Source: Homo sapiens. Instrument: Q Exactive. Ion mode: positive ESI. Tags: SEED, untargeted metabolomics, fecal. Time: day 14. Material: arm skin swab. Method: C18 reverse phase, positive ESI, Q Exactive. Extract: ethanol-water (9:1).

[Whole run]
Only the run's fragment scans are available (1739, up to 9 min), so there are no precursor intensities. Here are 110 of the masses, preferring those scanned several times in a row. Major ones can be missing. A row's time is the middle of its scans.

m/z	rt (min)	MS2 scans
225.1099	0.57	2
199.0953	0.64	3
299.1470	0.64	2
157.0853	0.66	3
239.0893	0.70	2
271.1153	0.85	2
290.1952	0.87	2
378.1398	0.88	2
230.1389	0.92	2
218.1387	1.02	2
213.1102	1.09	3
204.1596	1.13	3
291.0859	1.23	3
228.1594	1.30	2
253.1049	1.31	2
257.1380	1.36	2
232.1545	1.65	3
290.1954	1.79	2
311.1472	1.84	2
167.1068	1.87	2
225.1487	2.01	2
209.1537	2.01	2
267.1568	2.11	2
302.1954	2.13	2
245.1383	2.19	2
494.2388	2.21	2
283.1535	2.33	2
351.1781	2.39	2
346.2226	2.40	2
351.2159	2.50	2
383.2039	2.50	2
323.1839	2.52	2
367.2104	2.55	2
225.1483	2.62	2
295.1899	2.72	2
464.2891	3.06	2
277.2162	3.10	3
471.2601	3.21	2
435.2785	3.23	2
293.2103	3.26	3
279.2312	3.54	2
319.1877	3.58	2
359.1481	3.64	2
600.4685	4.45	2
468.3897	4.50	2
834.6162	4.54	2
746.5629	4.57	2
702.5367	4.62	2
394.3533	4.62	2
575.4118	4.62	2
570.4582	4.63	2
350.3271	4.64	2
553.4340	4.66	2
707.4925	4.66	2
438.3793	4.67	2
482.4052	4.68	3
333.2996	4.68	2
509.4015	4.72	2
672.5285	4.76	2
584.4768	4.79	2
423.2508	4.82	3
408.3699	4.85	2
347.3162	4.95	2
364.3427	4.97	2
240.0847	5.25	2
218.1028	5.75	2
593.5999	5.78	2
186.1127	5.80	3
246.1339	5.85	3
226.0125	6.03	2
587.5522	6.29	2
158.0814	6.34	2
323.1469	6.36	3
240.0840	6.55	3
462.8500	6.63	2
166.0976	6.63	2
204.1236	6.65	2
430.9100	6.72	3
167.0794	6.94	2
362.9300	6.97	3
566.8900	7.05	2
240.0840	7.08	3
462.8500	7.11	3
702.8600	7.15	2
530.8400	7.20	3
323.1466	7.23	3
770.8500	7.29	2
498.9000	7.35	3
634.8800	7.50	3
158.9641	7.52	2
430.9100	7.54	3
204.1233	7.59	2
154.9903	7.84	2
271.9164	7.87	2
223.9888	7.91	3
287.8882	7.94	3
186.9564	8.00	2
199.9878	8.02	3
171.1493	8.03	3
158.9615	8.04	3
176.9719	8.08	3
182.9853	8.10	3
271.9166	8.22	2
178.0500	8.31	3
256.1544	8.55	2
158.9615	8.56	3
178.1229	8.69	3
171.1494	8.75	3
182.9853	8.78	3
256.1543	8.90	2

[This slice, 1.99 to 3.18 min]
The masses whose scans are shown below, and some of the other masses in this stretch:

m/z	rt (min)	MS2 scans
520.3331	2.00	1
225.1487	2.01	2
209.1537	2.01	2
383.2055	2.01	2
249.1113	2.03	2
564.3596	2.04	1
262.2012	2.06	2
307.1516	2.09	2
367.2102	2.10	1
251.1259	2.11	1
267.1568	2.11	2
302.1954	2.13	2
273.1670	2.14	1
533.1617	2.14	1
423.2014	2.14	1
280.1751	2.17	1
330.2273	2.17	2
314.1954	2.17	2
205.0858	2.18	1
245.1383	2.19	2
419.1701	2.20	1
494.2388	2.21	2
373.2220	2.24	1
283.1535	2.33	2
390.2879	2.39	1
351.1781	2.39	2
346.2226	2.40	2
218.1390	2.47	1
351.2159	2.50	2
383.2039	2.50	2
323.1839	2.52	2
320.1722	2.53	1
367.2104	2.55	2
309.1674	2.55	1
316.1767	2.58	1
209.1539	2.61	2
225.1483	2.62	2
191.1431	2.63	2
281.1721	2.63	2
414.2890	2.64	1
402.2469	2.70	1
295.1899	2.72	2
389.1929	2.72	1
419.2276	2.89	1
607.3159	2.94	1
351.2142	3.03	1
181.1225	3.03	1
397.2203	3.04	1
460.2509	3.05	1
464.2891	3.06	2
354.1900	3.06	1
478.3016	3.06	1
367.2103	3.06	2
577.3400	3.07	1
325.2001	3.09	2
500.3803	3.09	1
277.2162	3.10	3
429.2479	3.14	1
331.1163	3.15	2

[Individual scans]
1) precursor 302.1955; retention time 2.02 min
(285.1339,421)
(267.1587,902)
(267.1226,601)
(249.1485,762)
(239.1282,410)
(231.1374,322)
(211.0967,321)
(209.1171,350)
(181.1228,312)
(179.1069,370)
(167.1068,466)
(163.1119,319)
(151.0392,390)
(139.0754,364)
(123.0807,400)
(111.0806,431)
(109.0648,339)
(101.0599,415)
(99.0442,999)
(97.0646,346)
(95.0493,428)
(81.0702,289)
Ion formula probably C15H28NO5+. (p = 0.65).
Assigned peaks: 267.1587 = C15H23O4+ (loss of H2O + NH3); 249.1485 = C15H21O3+ (loss of 2 H2O + NH3); 239.1282 = C13H19O4+; 231.1374 = C15H19O2+; 209.1171 = C12H17O3+; 181.1228 = C11H17O2+; 167.1068 = C10H15O2+; 163.1119 = C11H15O+; 151.0392 = C8H7O3+; 139.0754 = C8H11O2+; 123.0807 = C8H11O+; 111.0806 = C7H11O+; 109.0648 = C7H9O+; 101.0599 = C5H9O2+; 99.0442 = C5H7O2+; 97.0646 = C6H9O+; 95.0493 = C6H7O+; 81.0702 = C6H9+

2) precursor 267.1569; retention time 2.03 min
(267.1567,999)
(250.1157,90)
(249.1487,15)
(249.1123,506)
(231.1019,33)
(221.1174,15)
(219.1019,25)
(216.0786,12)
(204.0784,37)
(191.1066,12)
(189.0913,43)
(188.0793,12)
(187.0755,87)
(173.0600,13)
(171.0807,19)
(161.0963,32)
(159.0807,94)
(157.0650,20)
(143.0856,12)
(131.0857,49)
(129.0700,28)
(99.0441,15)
Ion formula probably C13H24NaO4+. This scan alone may not settle the call.

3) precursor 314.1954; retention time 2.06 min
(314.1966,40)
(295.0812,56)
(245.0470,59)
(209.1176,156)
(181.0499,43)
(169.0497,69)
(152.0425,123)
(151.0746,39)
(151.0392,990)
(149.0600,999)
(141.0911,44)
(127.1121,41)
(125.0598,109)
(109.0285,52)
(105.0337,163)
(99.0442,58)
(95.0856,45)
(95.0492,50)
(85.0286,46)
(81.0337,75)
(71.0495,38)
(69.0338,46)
Ion formula probably C16H28NO5+. (p = 0.58).
Assigned peaks: 314.1966 = C16H28NO5+ precursor; 209.1176 = C12H17O3+; 169.0497 = C8H9O4+; 151.0392 = C8H7O3+; 149.0600 = C9H9O2+; 141.0911 = C8H13O2+; 127.1121 = C8H15O+; 125.0598 = C7H9O2+; 109.0285 = C6H5O2+; 105.0337 = C7H5O+; 99.0442 = C5H7O2+; 95.0856 = C7H11+; 95.0492 = C6H7O+; 85.0286 = C4H5O2+; 81.0337 = C5H5O+; 69.0338 = C4H5O+
Chance of each structure for C16H24O5 [M+NH4]+: 0.08 2-[2-(2-propan-2-yloxyethoxy)ethoxy]ethyl benzoate, CC(C)OCCOCCOCCOC(=O)c1ccccc1; 0.03 2-[2-(2-propoxyethoxy)ethoxy]ethyl benzoate, CCCOCCOCCOCCOC(=O)c1ccccc1 (in silico); 0.89 something else

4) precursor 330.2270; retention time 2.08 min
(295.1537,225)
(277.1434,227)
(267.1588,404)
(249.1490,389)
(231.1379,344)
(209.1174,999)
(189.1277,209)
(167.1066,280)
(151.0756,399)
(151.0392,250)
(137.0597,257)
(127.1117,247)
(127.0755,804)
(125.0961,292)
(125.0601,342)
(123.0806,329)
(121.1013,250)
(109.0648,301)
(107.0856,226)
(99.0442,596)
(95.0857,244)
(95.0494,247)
Ion formula probably C17H32NO5+. (p = 0.79).
Assigned peaks: 267.1588 = C15H23O4+; 249.1490 = C15H21O3+; 231.1379 = C15H19O2+; 167.1066 = C10H15O2+; 151.0756 = C9H11O2+; 151.0392 = C8H7O3+; 137.0597 = C8H9O2+; 127.1117 = C8H15O+; 127.0755 = C7H11O2+; 125.0961 = C8H13O+; 125.0601 = C7H9O2+; 123.0806 = C8H11O+; 121.1013 = C9H13+; 109.0648 = C7H9O+; 107.0856 = C8H11+; 99.0442 = C5H7O2+; 95.0857 = C7H11+; 95.0494 = C6H7O+

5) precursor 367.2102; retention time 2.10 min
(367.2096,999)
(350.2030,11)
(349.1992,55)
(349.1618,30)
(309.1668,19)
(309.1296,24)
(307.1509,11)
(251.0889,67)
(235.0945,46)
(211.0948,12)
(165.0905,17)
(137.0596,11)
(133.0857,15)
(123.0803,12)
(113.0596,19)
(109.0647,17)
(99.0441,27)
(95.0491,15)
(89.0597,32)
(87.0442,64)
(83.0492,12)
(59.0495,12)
Ion C18H32NaO6+, likely [M+Na]+ of C18H32O6; structure open. This scan alone may not settle the call. (p = 0.70).
Assigned peaks: 367.2096 = C18H32NaO6+ precursor; 349.1992 = C18H30NaO5+ (loss of H2O); 309.1668 = C15H26NaO5+ (loss of C3H6O); 309.1296 = C14H22NaO6+ (loss of C4H10); 307.1509 = C15H24NaO5+ (loss of C3H8O); 251.0889 = C11H16NaO5+; 235.0945 = C11H16NaO4+; 211.0948 = C9H16NaO4+; 165.0905 = C10H13O2+; 137.0596 = C8H9O2+; 133.0857 = C6H13O3+; 123.0803 = C8H11O+; 113.0596 = C6H9O2+; 109.0647 = C7H9O+; 99.0441 = C5H7O2+; 95.0491 = C6H7O+; 89.0597 = C4H9O2+; 87.0442 = C4H7O2+; 83.0492 = C5H7O+; 59.0495 = C3H7O+

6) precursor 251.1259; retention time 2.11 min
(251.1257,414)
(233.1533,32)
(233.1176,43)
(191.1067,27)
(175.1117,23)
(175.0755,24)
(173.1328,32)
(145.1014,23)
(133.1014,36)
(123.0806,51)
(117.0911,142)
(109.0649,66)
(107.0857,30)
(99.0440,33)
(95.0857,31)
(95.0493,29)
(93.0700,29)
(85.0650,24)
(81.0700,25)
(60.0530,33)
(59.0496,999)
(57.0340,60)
Ion formula probably C14H19O4+. This scan alone may not settle the call. (p = 0.77).
Assigned peaks: 251.1257 = C14H19O4+ precursor; 233.1176 = C14H17O3+ (loss of H2O); 123.0806 = C8H11O+; 117.0911 = C6H13O2+; 109.0649 = C7H9O+; 59.0496 = C3H7O+; 57.0340 = C3H5O+

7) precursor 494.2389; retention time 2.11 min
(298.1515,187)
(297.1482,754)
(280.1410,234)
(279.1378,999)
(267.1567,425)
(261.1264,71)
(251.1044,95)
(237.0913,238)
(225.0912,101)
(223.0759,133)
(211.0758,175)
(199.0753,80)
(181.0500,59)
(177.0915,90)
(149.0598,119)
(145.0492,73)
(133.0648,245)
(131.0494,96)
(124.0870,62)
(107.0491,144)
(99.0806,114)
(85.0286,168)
Ion C25H36NO9+, likely [M+NH4]+ of C25H32O9; structure open. (p = 0.98).
Assigned peaks: 297.1482 = C19H21O3+; 261.1264 = C19H17O+; 237.0913 = C16H13O2+; 225.0912 = C15H13O2+; 223.0759 = C15H11O2+; 211.0758 = C14H11O2+; 199.0753 = C13H11O2+; 181.0500 = C9H9O4+; 177.0915 = C11H13O2+; 149.0598 = C9H9O2+; 145.0492 = C6H9O4+; 133.0648 = C9H9O+; 131.0494 = C9H7O+; 107.0491 = C7H7O+; 99.0806 = C6H11O+; 85.0286 = C4H5O2+

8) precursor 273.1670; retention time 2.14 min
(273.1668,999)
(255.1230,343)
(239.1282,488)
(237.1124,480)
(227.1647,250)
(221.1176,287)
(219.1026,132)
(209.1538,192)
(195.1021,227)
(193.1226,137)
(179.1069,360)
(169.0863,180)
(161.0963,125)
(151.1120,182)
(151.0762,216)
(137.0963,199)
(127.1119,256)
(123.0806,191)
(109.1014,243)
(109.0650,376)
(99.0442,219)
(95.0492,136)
Composition C12H26NaO5+; not identified further. This ion alone may not settle the call.

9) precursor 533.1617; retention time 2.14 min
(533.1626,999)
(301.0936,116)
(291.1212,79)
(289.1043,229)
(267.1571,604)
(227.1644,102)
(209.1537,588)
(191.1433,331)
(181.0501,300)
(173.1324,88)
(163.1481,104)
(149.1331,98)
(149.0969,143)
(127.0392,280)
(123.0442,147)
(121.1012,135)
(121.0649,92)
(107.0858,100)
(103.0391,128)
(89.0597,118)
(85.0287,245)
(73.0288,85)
Ion formula probably C24H30NaO12+. This ion alone may not settle the call. (p = 0.70).
Assigned peaks: 533.1626 = C24H30NaO12+ precursor; 301.0936 = C13H17O8+; 289.1043 = C14H18NaO5+; 267.1571 = C13H24NaO4+; 227.1644 = C13H23O3+; 209.1537 = C13H21O2+; 191.1433 = C13H19O+; 181.0501 = C9H9O4+; 173.1324 = C13H17+; 163.1481 = C12H19+; 149.1331 = C11H17+; 149.0969 = C10H13O+; 127.0392 = C6H7O3+; 123.0442 = C7H7O2+; 121.1012 = C9H13+; 121.0649 = C8H9O+; 107.0858 = C8H11+; 103.0391 = C4H7O3+; 89.0597 = C4H9O2+; 85.0287 = C4H5O2+; 73.0288 = C3H5O2+

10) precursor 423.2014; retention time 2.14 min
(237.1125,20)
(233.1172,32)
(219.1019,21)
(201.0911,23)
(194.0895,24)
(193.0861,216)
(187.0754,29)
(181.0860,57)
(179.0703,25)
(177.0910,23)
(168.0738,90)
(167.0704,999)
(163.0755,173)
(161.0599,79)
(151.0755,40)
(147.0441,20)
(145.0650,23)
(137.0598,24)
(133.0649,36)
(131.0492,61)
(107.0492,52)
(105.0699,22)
[M+H]+ of C22H30O8; best candidate, uncertain: 5,5'-Dimethoxysecoisolariciresinol, COc1cc(CC(CO)C(CO)Cc2cc(OC)c(O)c(OC)c2)cc(OC)c1O. (p = 0.56). Likely class: Dibenzylbutane lignans.
Assigned peaks: 193.0861 = C11H13O3+; 181.0860 = C10H13O3+; 167.0704 = C9H11O3+; 163.0755 = C10H11O2+; 161.0599 = C10H9O2+; 151.0755 = C9H11O2+; 131.0492 = C9H7O+; 107.0492 = C7H7O+
Chance of each structure for C22H30O8 [M+H]+: 0.56 5,5'-Dimethoxysecoisolariciresinol, COc1cc(CC(CO)C(CO)Cc2cc(OC)c(O)c(OC)c2)cc(OC)c1O; 0.04 COc1cc(CC(O)C(O)CC(O)CCc2cc(OC)c(O)c(OC)c2)ccc1O; 0.40 something else

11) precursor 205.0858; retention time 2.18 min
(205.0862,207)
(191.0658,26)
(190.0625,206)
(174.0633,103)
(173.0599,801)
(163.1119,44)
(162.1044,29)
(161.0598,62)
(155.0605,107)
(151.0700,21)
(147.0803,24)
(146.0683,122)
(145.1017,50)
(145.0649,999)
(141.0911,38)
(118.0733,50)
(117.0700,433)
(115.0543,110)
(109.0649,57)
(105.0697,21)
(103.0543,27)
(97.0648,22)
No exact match. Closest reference: Sinapyl alcohol, COc1cc(C=CCO)cc(OC)c1O ([M+H-H2O]+ 193.0859), shifted by +12.0000 (+C). Ion formula C12H13O3+. The formula is firmer than the structure.
Assigned peaks: 205.0862 = C12H13O3+ precursor; 190.0625 = C11H10O3+•; 173.0599 = C11H9O2+ (loss of CH4O); 161.0598 = C10H9O2+ (loss of C2H4O); 147.0803 = C10H11O+ (loss of C2H2O2); 145.0649 = C10H9O+ (loss of C2H4O2); 117.0700 = C9H9+ (loss of C3H4O3); 115.0543 = C9H7+ (loss of C3H6O3); 109.0649 = C7H9O+ (loss of C5H4O2); 105.0697 = C8H9+; 103.0543 = C8H7+

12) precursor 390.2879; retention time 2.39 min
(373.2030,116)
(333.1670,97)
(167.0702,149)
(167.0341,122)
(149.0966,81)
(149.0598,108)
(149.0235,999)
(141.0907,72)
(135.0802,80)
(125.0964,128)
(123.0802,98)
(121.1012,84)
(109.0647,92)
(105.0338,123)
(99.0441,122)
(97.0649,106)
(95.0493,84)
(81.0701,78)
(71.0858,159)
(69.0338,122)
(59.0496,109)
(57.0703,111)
Composition C20H40NO6+; not identified further. (p = 0.93).
Assigned peaks: 167.0702 = C9H11O3+; 167.0341 = C8H7O4+; 149.0966 = C10H13O+; 149.0598 = C9H9O2+; 149.0235 = C8H5O3+; 141.0907 = C8H13O2+; 135.0802 = C9H11O+; 125.0964 = C8H13O+; 123.0802 = C8H11O+; 121.1012 = C9H13+; 109.0647 = C7H9O+; 105.0338 = C7H5O+; 99.0441 = C5H7O2+; 97.0649 = C6H9O+; 95.0493 = C6H7O+; 81.0701 = C6H9+; 71.0858 = C5H11+; 69.0338 = C4H5O+; 59.0496 = C3H7O+; 57.0703 = C4H9+

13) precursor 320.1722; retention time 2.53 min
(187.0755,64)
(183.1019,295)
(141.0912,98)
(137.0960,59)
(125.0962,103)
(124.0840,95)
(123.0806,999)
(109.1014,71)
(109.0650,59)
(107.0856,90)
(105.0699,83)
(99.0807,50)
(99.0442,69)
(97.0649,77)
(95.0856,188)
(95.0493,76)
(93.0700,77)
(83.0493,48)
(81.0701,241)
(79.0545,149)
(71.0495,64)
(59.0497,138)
Ion C14H26NO7+, likely [M+NH4]+ of C14H22O7; structure open. (p = 0.97).
Assigned peaks: 187.0755 = C12H11O2+; 183.1019 = C10H15O3+; 141.0912 = C8H13O2+; 137.0960 = C9H13O+; 125.0962 = C8H13O+; 123.0806 = C8H11O+; 109.1014 = C8H13+; 109.0650 = C7H9O+; 107.0856 = C8H11+; 105.0699 = C8H9+; 99.0807 = C6H11O+; 99.0442 = C5H7O2+; 97.0649 = C6H9O+; 95.0856 = C7H11+; 95.0493 = C6H7O+; 93.0700 = C7H9+; 83.0493 = C5H7O+; 81.0701 = C6H9+; 79.0545 = C6H7+; 71.0495 = C4H7O+; 59.0497 = C3H7O+
Chance of each structure for C14H22O7 [M+NH4]+: 0.10 (3,4-diacetyloxy-5,6-dimethyloxan-2-yl)methyl acetate, CC(=O)OCC1OC(C)C(C)C(OC(C)=O)C1OC(C)=O; 0.03 CC(=O)OCC1OC(C)C(OC(C)=O)C(OC(C)=O)C1C; 0.87 something else

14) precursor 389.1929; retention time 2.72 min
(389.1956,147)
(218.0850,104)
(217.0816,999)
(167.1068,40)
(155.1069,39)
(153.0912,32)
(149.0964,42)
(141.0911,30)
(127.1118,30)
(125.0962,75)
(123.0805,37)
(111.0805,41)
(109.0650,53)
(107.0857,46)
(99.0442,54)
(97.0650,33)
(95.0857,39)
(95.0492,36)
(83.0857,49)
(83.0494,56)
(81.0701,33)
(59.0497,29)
Ion formula probably C20H30NaO6+. This ion alone may not settle the call.

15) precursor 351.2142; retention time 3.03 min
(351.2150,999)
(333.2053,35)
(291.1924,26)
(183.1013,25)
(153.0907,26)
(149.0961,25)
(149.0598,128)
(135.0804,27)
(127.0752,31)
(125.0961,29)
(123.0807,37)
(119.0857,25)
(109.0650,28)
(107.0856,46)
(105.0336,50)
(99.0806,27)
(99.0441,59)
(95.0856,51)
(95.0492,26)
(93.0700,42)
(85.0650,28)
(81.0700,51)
Ion formula probably C18H32NaO5+. (p = 0.56).
Assigned peaks: 351.2150 = C18H32NaO5+ precursor; 333.2053 = C18H30NaO4+ (loss of H2O); 291.1924 = C16H28NaO3+ (loss of C2H4O2); 183.1013 = C10H15O3+; 153.0907 = C9H13O2+; 149.0961 = C10H13O+; 149.0598 = C9H9O2+; 135.0804 = C9H11O+; 127.0752 = C7H11O2+; 125.0961 = C8H13O+; 123.0807 = C8H11O+; 119.0857 = C9H11+; 109.0650 = C7H9O+; 107.0856 = C8H11+; 105.0336 = C7H5O+; 99.0806 = C6H11O+; 99.0441 = C5H7O2+; 95.0856 = C7H11+; 95.0492 = C6H7O+; 93.0700 = C7H9+; 85.0650 = C5H9O+; 81.0700 = C6H9+

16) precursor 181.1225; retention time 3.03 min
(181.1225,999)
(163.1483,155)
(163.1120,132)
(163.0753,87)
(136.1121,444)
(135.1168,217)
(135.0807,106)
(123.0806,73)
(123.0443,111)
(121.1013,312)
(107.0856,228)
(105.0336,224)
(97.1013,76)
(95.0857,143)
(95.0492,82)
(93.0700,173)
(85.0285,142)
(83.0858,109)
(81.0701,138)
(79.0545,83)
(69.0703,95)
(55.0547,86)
Ion C11H17O2+, likely [M+H]+ of C11H16O2; structure open. (p = 0.71).
Assigned peaks: 181.1225 = C11H17O2+ precursor; 163.1120 = C11H15O+ (loss of H2O); 135.1168 = C10H15+ (loss of CH2O2); 135.0807 = C9H11O+ (loss of C2H6O); 123.0806 = C8H11O+ (loss of C3H6O); 123.0443 = C7H7O2+ (loss of C4H10); 121.1013 = C9H13+ (loss of C2H4O2); 107.0856 = C8H11+ (loss of C3H6O2); 97.1013 = C7H13+ (loss of C4H4O2); 95.0857 = C7H11+ (loss of C4H6O2); 95.0492 = C6H7O+ (loss of C5H10O); 93.0700 = C7H9+ (loss of C4H8O2); 85.0285 = C4H5O2+ (loss of C7H12); 83.0858 = C6H11+ (loss of C5H6O2); 81.0701 = C6H9+; 79.0545 = C6H7+; 69.0703 = C5H9+; 55.0547 = C4H7+
Chance of each structure for C11H16O2 [M+H]+: 0.12 Dihydroactinidiolide, CC1(C)CCCC2(C)OC(=O)C=C12; 0.05 [(E)-3-(cyclohexen-1-yl)prop-2-enyl] acetate, CC(=O)OCC=CC1=CCCCC1; 0.83 something else

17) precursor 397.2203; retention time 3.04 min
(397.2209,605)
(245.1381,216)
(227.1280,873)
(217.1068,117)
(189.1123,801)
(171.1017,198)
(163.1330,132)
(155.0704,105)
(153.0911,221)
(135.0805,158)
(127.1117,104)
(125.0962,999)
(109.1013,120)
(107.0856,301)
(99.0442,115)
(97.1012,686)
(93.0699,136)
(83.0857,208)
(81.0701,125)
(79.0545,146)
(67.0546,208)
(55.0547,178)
Small ions: 163.1330 C8H19O3+, 109.1013 C8H13+, 107.0856 C8H11+, 97.1012 C7H13+, 93.0699 C7H9+, 83.0857 C6H11+, 81.0701 C6H9+, 79.0545 C6H7+, 67.0546 C5H7+, 55.0547 C4H7+. Tentative formulas, best first: C21H33O7+ 0.26.

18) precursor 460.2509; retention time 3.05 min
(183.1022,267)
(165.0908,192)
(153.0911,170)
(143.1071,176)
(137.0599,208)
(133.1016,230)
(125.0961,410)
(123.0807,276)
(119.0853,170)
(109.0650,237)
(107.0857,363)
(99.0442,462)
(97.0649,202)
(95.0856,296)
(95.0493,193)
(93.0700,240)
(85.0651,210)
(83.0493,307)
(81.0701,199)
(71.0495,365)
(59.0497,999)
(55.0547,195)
Ion formula probably C22H38NO9+. (p = 0.78).
Assigned peaks: 183.1022 = C10H15O3+; 165.0908 = C10H13O2+; 153.0911 = C9H13O2+; 143.1071 = C8H15O2+; 137.0599 = C8H9O2+; 133.1016 = C10H13+; 125.0961 = C8H13O+; 123.0807 = C8H11O+; 119.0853 = C9H11+; 109.0650 = C7H9O+; 107.0857 = C8H11+; 99.0442 = C5H7O2+; 97.0649 = C6H9O+; 95.0856 = C7H11+; 95.0493 = C6H7O+; 93.0700 = C7H9+; 85.0651 = C5H9O+; 83.0493 = C5H7O+; 81.0701 = C6H9+; 71.0495 = C4H7O+; 59.0497 = C3H7O+; 55.0547 = C4H7+

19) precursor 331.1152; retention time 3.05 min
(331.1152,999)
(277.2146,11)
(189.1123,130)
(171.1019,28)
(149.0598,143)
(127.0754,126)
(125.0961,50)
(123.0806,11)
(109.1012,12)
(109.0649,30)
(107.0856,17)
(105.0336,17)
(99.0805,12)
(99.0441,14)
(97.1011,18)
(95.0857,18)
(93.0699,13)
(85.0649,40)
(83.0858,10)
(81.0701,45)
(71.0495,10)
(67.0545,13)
Ion C16H20NaO6+, likely [M+Na]+ of C16H20O6; structure open. (p = 0.86). Likely class: Benzene and substituted derivatives. This ion alone may not settle the call.
Assigned peaks: 331.1152 = C16H20NaO6+ precursor; 189.1123 = C9H17O4+; 171.1019 = C9H15O3+; 149.0598 = C9H9O2+; 127.0754 = C7H11O2+; 125.0961 = C8H13O+; 123.0806 = C8H11O+; 109.1012 = C8H13+; 109.0649 = C7H9O+; 107.0856 = C8H11+; 105.0336 = C7H5O+; 99.0805 = C6H11O+; 99.0441 = C5H7O2+; 97.1011 = C7H13+; 95.0857 = C7H11+; 93.0699 = C7H9+; 85.0649 = C5H9O+; 83.0858 = C6H11+; 81.0701 = C6H9+; 71.0495 = C4H7O+; 67.0545 = C5H7+

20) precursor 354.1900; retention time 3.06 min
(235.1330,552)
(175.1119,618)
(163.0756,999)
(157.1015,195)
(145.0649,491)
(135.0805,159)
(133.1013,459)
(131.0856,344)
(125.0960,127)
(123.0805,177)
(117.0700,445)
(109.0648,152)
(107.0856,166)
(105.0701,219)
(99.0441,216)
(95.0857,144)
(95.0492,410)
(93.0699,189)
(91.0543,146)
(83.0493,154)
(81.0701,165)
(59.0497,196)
Ion formula probably C16H29NNaO6+. This ion alone may not settle the call. (p = 0.60).
Assigned peaks: 235.1330 = C14H19O3+; 175.1119 = C12H15O+; 163.0756 = C10H11O2+; 157.1015 = C12H13+; 145.0649 = C10H9O+; 135.0805 = C9H11O+; 133.1013 = C10H13+; 131.0856 = C10H11+; 125.0960 = C8H13O+; 123.0805 = C8H11O+; 117.0700 = C9H9+; 109.0648 = C7H9O+; 107.0856 = C8H11+; 105.0701 = C8H9+; 99.0441 = C5H7O2+; 95.0857 = C7H11+; 95.0492 = C6H7O+; 93.0699 = C7H9+; 91.0543 = C7H7+; 83.0493 = C5H7O+; 81.0701 = C6H9+; 59.0497 = C3H7O+

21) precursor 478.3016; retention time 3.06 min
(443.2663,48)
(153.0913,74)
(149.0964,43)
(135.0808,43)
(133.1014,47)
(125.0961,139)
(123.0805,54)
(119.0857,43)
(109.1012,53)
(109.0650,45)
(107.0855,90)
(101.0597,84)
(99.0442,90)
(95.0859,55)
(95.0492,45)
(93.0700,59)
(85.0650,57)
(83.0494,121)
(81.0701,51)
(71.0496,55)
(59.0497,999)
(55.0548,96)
Ion C23H44NO9+, likely [M+NH4]+ of C23H40O9; structure open. (p = 0.86).
Assigned peaks: 443.2663 = C23H39O8+ (loss of H2O + NH3); 153.0913 = C9H13O2+; 149.0964 = C10H13O+; 135.0808 = C9H11O+; 133.1014 = C10H13+; 125.0961 = C8H13O+; 123.0805 = C8H11O+; 119.0857 = C9H11+; 109.1012 = C8H13+; 109.0650 = C7H9O+; 107.0855 = C8H11+; 101.0597 = C5H9O2+; 99.0442 = C5H7O2+; 95.0859 = C7H11+; 95.0492 = C6H7O+; 93.0700 = C7H9+; 85.0650 = C5H9O+; 83.0494 = C5H7O+; 81.0701 = C6H9+; 71.0496 = C4H7O+; 59.0497 = C3H7O+; 55.0548 = C4H7+

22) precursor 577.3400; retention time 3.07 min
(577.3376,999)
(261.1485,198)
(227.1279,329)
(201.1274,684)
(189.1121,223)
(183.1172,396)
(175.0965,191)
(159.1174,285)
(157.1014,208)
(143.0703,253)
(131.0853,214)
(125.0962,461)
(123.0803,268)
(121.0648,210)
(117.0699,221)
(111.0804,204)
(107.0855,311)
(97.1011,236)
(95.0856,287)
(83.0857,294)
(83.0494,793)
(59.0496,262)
Ion formula probably C32H49O9+. This scan alone may not settle the call. (p = 0.76).
Assigned peaks: 577.3376 = C32H49O9+ precursor; 261.1485 = C16H21O3+; 227.1279 = C12H19O4+; 201.1274 = C14H17O+; 189.1121 = C9H17O4+; 183.1172 = C14H15+; 175.0965 = C8H15O4+; 159.1174 = C12H15+; 157.1014 = C12H13+; 143.0703 = C7H11O3+; 131.0853 = C10H11+; 125.0962 = C8H13O+; 123.0803 = C8H11O+; 121.0648 = C8H9O+; 117.0699 = C9H9+; 111.0804 = C7H11O+; 107.0855 = C8H11+; 97.1011 = C7H13+; 95.0856 = C7H11+; 83.0857 = C6H11+; 83.0494 = C5H7O+; 59.0496 = C3H7O+

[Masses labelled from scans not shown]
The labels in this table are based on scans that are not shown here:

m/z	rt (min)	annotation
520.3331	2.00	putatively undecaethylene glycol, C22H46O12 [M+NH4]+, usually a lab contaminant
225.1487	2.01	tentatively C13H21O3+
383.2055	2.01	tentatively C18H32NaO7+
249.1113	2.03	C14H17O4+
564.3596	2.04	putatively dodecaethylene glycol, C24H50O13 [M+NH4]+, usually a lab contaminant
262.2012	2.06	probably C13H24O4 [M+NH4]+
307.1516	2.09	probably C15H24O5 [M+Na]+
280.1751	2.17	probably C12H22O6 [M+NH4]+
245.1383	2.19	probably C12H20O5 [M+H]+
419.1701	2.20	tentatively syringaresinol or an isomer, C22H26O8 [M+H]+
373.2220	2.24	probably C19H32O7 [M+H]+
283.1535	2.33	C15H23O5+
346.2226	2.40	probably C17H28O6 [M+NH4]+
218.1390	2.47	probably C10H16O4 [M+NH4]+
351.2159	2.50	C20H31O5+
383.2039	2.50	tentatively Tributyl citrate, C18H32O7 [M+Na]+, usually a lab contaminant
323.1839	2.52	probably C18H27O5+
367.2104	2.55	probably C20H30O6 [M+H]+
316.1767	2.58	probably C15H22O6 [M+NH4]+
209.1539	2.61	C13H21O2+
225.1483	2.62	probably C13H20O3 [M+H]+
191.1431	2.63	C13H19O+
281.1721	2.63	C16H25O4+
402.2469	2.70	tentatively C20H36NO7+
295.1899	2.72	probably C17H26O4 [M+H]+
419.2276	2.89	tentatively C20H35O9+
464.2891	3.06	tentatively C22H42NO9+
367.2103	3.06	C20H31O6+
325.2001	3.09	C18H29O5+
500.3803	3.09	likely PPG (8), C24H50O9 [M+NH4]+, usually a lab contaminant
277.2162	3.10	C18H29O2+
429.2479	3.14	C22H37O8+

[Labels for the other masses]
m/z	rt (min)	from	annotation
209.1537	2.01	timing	probably [M+H-2H2O]+ of the molecule that gives 262.2012 (C13H24O4)
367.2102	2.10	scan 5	probably C18H32O6 [M+Na]+
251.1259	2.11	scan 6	tentatively C14H19O4+
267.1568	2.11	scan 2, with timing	probably [M+Na]+ of the molecule that gives 262.2012 (C13H24O4)
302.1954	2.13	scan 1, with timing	probably [M+NH4]+ of the molecule that gives 307.1516 (C15H24O5)
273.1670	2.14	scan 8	probably C12H26NaO5+
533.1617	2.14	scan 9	tentatively C24H30NaO12+
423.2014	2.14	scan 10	tentatively 5,5'-Dimethoxysecoisolariciresinol, C22H30O8 [M+H]+
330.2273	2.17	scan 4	tentatively C17H32NO5+
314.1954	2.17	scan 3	tentatively C16H28NO5+
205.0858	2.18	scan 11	C12H13O3+
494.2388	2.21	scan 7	probably C25H32O9 [M+NH4]+
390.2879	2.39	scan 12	C20H40NO6+
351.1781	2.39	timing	probably [M+Na]+ of the molecule that gives 346.2226 (C17H28O6)
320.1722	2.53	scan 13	probably C14H22O7 [M+NH4]+
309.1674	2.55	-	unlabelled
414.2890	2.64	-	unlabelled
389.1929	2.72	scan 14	tentatively C20H30NaO6+
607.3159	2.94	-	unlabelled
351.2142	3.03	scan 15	tentatively C18H32NaO5+
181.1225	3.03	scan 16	probably C11H16O2 [M+H]+
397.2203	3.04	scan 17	unlabelled
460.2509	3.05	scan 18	tentatively C22H38NO9+
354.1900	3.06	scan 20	tentatively C16H29NNaO6+
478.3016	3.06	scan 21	probably C23H40O9 [M+NH4]+
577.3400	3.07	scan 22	tentatively C32H49O9+
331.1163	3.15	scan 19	probably C16H20O6 [M+Na]+

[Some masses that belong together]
- At 2.06 min, 3 masses probably come from one molecule, C13H24O4: 262.2012 [M+NH4]+, 267.1568 [M+Na]+ and 209.1537 [M+H-2H2O]+.
- At 2.09 min, 2 masses probably come from one molecule, C15H24O5: 307.1516 [M+Na]+ and 302.1954 [M+NH4]+.
- At 2.40 min, 2 masses probably come from one molecule, C17H28O6: 346.2226 [M+NH4]+ and 351.1781 [M+Na]+.